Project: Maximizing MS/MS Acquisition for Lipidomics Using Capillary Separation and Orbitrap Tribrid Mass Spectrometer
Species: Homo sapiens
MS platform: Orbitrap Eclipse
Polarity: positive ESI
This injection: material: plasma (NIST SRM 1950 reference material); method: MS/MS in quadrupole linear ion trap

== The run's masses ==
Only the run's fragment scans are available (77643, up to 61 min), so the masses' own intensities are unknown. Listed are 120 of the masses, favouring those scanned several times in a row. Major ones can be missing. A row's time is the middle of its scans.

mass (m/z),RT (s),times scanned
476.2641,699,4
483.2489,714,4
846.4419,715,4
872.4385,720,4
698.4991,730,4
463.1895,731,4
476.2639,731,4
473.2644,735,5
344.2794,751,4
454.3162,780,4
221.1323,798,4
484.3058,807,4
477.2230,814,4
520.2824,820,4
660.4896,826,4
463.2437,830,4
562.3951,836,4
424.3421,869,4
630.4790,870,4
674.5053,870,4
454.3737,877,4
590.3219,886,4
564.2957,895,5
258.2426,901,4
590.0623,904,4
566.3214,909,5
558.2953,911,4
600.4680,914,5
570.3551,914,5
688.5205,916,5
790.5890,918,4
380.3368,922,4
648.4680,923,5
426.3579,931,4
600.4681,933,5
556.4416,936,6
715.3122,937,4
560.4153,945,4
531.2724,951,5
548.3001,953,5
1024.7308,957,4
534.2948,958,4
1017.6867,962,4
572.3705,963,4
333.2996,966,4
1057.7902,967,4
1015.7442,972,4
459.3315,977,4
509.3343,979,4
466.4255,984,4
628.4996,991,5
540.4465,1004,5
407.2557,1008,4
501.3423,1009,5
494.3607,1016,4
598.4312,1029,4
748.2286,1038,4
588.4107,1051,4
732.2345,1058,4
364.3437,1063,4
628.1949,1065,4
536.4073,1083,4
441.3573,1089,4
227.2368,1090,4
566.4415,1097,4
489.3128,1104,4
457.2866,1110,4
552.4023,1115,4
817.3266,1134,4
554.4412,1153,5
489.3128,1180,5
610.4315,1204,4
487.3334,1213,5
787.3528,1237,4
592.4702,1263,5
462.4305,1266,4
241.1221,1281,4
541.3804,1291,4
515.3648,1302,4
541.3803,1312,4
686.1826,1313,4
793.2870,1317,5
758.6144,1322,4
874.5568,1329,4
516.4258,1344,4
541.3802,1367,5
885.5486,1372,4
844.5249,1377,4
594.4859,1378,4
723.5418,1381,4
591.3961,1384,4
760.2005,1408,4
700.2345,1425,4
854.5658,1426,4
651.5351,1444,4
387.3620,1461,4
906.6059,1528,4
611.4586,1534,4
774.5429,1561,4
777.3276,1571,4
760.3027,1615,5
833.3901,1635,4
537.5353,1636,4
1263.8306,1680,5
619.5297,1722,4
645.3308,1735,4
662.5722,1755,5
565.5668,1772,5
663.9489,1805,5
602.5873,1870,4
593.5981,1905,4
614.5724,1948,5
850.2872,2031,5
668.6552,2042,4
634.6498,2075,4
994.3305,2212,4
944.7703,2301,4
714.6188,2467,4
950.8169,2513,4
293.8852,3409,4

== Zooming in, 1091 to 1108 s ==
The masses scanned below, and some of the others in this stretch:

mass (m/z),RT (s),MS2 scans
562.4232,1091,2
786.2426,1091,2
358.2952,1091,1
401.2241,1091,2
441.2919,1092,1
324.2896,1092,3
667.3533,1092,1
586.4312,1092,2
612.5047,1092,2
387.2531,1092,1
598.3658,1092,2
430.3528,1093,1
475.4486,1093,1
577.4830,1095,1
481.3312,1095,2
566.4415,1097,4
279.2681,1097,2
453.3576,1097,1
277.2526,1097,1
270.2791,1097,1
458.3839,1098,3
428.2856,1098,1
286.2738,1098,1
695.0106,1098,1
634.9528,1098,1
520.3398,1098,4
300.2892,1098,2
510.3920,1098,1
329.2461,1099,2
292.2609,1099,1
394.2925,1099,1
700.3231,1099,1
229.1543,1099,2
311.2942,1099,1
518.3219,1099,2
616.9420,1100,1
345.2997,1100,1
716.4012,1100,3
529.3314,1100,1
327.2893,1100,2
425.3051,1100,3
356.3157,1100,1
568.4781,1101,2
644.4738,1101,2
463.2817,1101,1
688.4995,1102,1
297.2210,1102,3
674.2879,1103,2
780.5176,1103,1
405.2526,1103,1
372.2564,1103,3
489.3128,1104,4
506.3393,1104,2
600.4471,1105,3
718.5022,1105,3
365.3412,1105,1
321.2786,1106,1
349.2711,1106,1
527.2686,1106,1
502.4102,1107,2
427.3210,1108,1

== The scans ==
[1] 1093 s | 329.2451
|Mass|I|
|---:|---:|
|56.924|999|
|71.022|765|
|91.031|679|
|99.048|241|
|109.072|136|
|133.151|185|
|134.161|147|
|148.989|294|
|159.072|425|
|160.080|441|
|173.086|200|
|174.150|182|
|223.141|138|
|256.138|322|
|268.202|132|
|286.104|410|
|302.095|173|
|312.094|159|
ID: Tentative composition C20H34NaO2+. Another ion of the same compound would help confirm this. Some main peaks are unassigned, so the spectrum may be mixed.

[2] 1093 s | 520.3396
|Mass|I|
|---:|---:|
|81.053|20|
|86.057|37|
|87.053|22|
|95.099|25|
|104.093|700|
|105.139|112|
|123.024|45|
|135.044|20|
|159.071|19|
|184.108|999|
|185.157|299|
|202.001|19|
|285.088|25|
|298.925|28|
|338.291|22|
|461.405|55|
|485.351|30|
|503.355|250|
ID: The ion is C26H51NO7P+. A better scan would help confirm this.

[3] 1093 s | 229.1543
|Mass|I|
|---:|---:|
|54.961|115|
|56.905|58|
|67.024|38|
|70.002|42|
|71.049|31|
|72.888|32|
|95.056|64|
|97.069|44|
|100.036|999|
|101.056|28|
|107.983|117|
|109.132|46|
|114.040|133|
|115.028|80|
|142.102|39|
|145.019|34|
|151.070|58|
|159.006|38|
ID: Tentative composition C11H21N2O3+. A better scan would help confirm this. Some main peaks are unassigned, so the spectrum may be mixed.

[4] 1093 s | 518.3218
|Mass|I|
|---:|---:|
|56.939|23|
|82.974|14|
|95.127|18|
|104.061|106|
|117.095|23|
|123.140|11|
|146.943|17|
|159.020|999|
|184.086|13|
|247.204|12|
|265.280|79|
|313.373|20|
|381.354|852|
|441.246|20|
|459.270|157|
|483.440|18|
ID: A weak lead: LPC 16:0, C24H50NO7P, [M+Na]+. A better scan would help confirm this.
Peak formulas, by exact mass: 104.061 C8H8+•

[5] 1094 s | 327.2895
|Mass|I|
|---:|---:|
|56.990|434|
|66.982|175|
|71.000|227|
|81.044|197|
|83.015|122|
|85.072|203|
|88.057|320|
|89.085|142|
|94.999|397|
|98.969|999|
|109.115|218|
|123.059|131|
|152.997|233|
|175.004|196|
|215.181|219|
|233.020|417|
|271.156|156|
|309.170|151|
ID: Tentative composition C20H39O3+. A better scan would help confirm this.

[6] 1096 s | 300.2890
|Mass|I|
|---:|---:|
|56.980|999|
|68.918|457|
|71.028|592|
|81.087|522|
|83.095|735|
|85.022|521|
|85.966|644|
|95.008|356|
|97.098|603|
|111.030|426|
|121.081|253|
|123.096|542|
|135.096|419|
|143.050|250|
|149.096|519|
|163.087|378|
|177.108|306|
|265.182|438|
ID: Tentative composition C18H38NO2+. A better scan would help confirm this. Some main peaks are unassigned, so the spectrum may be mixed.

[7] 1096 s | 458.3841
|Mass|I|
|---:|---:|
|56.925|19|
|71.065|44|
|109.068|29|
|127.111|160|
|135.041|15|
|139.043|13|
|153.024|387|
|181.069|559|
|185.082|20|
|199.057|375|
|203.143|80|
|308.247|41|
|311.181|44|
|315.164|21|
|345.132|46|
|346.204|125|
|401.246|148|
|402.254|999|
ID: The ion is C26H52NO5+. A better scan would help confirm this. Some main peaks are unassigned, so the spectrum may be mixed.

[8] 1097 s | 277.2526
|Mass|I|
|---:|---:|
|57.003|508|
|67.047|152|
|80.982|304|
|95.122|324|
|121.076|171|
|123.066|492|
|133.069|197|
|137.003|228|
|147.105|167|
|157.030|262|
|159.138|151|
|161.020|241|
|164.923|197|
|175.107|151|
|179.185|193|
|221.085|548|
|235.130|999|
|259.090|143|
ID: Tentative composition C19H33O+. Some main peaks are unassigned, so the spectrum may be mixed.

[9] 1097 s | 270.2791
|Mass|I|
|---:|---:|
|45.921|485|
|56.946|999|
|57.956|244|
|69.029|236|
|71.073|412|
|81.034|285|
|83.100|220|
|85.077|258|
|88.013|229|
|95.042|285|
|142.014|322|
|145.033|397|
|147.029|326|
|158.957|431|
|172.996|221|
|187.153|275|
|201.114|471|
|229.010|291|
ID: Tentative composition C17H36NO+. Some main peaks are unassigned, so the spectrum may be mixed.

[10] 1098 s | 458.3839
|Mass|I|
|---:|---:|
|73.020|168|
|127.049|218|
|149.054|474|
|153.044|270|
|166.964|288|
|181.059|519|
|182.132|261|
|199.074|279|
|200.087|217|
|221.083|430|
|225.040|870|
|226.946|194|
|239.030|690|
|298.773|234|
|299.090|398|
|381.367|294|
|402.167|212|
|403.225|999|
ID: The ion is C26H52NO5+. A better scan would help confirm this. Some main peaks are unassigned, so the spectrum may be mixed.

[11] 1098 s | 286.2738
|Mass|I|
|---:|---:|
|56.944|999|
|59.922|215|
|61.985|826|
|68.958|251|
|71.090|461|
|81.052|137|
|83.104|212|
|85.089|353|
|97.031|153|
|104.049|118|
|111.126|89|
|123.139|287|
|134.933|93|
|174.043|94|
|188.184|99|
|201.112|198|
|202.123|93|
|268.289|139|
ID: Tentative composition C17H36NO2+.

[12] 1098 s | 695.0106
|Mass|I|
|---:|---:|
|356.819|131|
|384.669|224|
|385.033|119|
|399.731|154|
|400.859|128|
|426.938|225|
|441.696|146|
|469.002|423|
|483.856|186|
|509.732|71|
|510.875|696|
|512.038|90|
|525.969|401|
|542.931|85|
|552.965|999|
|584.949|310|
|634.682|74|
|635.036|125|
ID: Likely inorganic or metal-containing ion.

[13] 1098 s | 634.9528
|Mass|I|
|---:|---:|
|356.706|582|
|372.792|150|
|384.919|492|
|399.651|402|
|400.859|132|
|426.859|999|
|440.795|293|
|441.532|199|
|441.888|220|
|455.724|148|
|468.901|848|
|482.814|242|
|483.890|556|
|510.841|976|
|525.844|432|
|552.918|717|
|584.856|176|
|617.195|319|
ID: Likely inorganic or metal-containing ion.

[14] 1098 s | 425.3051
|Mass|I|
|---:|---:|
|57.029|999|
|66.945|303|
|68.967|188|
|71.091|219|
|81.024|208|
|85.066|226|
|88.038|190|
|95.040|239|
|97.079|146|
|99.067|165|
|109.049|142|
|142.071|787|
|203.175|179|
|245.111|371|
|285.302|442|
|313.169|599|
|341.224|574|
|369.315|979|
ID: The ion is C28H41O3+. A better scan would help confirm this. Some main peaks are unassigned, so the spectrum may be mixed.

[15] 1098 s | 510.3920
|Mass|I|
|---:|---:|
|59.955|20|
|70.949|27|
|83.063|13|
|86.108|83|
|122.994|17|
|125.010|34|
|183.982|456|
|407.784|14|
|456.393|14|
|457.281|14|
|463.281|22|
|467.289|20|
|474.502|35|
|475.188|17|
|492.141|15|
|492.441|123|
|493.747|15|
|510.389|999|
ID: Tentative composition C26H57NO6P+. A better scan would help confirm this.

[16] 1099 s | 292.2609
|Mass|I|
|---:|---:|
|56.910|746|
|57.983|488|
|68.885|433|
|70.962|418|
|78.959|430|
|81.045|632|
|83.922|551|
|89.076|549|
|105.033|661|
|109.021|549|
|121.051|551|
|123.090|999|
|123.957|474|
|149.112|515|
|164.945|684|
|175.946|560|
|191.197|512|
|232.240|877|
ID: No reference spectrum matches. Formula: undetermined. Mass differences fit C2H4O2 to 232.240.

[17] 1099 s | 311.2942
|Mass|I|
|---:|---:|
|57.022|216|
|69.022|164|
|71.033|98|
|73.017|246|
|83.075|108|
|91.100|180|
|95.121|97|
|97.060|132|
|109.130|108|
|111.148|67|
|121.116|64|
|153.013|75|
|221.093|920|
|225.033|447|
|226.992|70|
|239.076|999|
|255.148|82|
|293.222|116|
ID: Tentative composition C20H39O2+. Some main peaks are unassigned, so the spectrum may be mixed.

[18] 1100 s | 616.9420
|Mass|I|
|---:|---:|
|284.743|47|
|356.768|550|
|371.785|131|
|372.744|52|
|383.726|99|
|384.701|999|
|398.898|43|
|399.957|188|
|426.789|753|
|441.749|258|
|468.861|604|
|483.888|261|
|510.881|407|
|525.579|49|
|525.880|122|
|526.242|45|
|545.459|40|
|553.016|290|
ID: Likely inorganic or metal-containing ion.

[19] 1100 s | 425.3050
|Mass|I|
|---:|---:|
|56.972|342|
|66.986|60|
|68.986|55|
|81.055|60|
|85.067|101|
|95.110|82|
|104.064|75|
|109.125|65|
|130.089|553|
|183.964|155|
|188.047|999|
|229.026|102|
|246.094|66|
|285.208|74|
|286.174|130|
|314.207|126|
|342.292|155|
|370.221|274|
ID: The ion is C28H41O3+. A better scan would help confirm this. Some main peaks are unassigned, so the spectrum may be mixed.

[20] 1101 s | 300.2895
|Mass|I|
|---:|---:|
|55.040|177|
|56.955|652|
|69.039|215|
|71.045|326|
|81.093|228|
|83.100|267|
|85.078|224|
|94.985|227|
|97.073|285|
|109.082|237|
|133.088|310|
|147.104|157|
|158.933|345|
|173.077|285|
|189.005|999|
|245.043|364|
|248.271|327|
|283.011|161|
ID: Tentative composition C18H38NO2+. Some main peaks are unassigned, so the spectrum may be mixed.

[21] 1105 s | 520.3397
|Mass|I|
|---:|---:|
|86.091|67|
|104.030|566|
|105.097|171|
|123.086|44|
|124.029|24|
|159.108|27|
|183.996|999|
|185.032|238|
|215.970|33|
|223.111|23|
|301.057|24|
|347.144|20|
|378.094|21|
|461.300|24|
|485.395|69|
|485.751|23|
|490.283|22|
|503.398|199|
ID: Tentative composition C26H51NO7P+. A better scan would help confirm this.

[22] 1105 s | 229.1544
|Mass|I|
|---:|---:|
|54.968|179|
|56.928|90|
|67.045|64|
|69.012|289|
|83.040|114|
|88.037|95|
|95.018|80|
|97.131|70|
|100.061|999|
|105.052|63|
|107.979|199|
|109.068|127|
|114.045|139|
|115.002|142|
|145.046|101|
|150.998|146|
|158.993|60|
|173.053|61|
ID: Tentative composition C11H21N2O3+. A better scan would help confirm this. Some main peaks are unassigned, so the spectrum may be mixed.

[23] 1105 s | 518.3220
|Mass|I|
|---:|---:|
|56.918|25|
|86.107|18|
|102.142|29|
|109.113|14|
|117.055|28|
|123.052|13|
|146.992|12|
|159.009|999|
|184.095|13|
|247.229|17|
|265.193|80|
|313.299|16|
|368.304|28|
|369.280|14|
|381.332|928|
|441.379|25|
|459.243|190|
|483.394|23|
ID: The ion is C24H50NNaO7P+. Another ion of the same compound would help confirm this.

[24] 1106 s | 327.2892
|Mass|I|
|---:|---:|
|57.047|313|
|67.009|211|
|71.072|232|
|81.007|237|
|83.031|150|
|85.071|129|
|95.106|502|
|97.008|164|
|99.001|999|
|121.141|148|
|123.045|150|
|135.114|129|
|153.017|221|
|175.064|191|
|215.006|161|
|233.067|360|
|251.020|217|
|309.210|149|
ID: Tentative composition C20H39O3+. A better scan would help confirm this.

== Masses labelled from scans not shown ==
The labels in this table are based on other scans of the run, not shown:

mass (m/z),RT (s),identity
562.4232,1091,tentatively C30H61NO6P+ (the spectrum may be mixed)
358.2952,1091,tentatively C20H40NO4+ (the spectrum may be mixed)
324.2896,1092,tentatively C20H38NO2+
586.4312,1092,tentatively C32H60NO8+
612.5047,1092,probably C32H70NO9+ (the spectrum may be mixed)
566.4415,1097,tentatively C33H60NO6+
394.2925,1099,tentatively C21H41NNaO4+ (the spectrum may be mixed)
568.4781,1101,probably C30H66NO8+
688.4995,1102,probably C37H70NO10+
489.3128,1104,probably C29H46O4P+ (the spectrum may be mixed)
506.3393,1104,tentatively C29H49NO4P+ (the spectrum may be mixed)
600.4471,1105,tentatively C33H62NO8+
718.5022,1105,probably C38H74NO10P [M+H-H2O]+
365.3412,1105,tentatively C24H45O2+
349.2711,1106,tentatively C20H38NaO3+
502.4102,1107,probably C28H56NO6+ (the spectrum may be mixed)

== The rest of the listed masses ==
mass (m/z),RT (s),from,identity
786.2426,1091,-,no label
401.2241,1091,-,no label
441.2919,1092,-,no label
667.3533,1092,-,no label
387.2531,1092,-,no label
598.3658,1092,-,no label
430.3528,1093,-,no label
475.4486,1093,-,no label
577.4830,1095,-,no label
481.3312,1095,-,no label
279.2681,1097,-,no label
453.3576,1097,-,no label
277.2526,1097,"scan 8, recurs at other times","tentatively C19H33O+ (the spectrum may be mixed) (perhaps background, or a peak's tail)"
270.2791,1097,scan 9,tentatively C17H36NO+ (the spectrum may be mixed)
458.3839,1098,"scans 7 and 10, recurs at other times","probably C26H52NO5+ (the spectrum may be mixed) (perhaps background, or a peak's tail)"
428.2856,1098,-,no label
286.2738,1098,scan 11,tentatively C17H36NO2+
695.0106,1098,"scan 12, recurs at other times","probably an inorganic or metal-containing ion (perhaps background, or a peak's tail)"
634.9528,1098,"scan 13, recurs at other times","probably an inorganic or metal-containing ion (perhaps background, or a peak's tail)"
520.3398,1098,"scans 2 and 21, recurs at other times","probably C26H51NO7P+ (perhaps background, or a peak's tail)"
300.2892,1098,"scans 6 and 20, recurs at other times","tentatively C18H38NO2+ (the spectrum may be mixed) (perhaps background, or a peak's tail)"
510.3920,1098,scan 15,tentatively C26H57NO6P+
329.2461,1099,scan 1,tentatively C20H34NaO2+ (the spectrum may be mixed)
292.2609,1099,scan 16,no label
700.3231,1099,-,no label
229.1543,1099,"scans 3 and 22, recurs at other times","tentatively C11H21N2O3+ (the spectrum may be mixed) (perhaps background, or a peak's tail)"
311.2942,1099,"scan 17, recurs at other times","tentatively C20H39O2+ (the spectrum may be mixed) (perhaps background, or a peak's tail)"
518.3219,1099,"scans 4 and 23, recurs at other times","tentatively LPC 16:0, C24H50NO7P [M+Na]+ (perhaps background, or a peak's tail)"
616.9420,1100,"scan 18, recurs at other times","probably an inorganic or metal-containing ion (perhaps background, or a peak's tail)"
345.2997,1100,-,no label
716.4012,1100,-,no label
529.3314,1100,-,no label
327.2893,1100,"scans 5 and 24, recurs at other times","tentatively C20H39O3+ (perhaps background, or a peak's tail)"
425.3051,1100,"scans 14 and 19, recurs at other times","probably C28H41O3+ (the spectrum may be mixed) (perhaps background, or a peak's tail)"
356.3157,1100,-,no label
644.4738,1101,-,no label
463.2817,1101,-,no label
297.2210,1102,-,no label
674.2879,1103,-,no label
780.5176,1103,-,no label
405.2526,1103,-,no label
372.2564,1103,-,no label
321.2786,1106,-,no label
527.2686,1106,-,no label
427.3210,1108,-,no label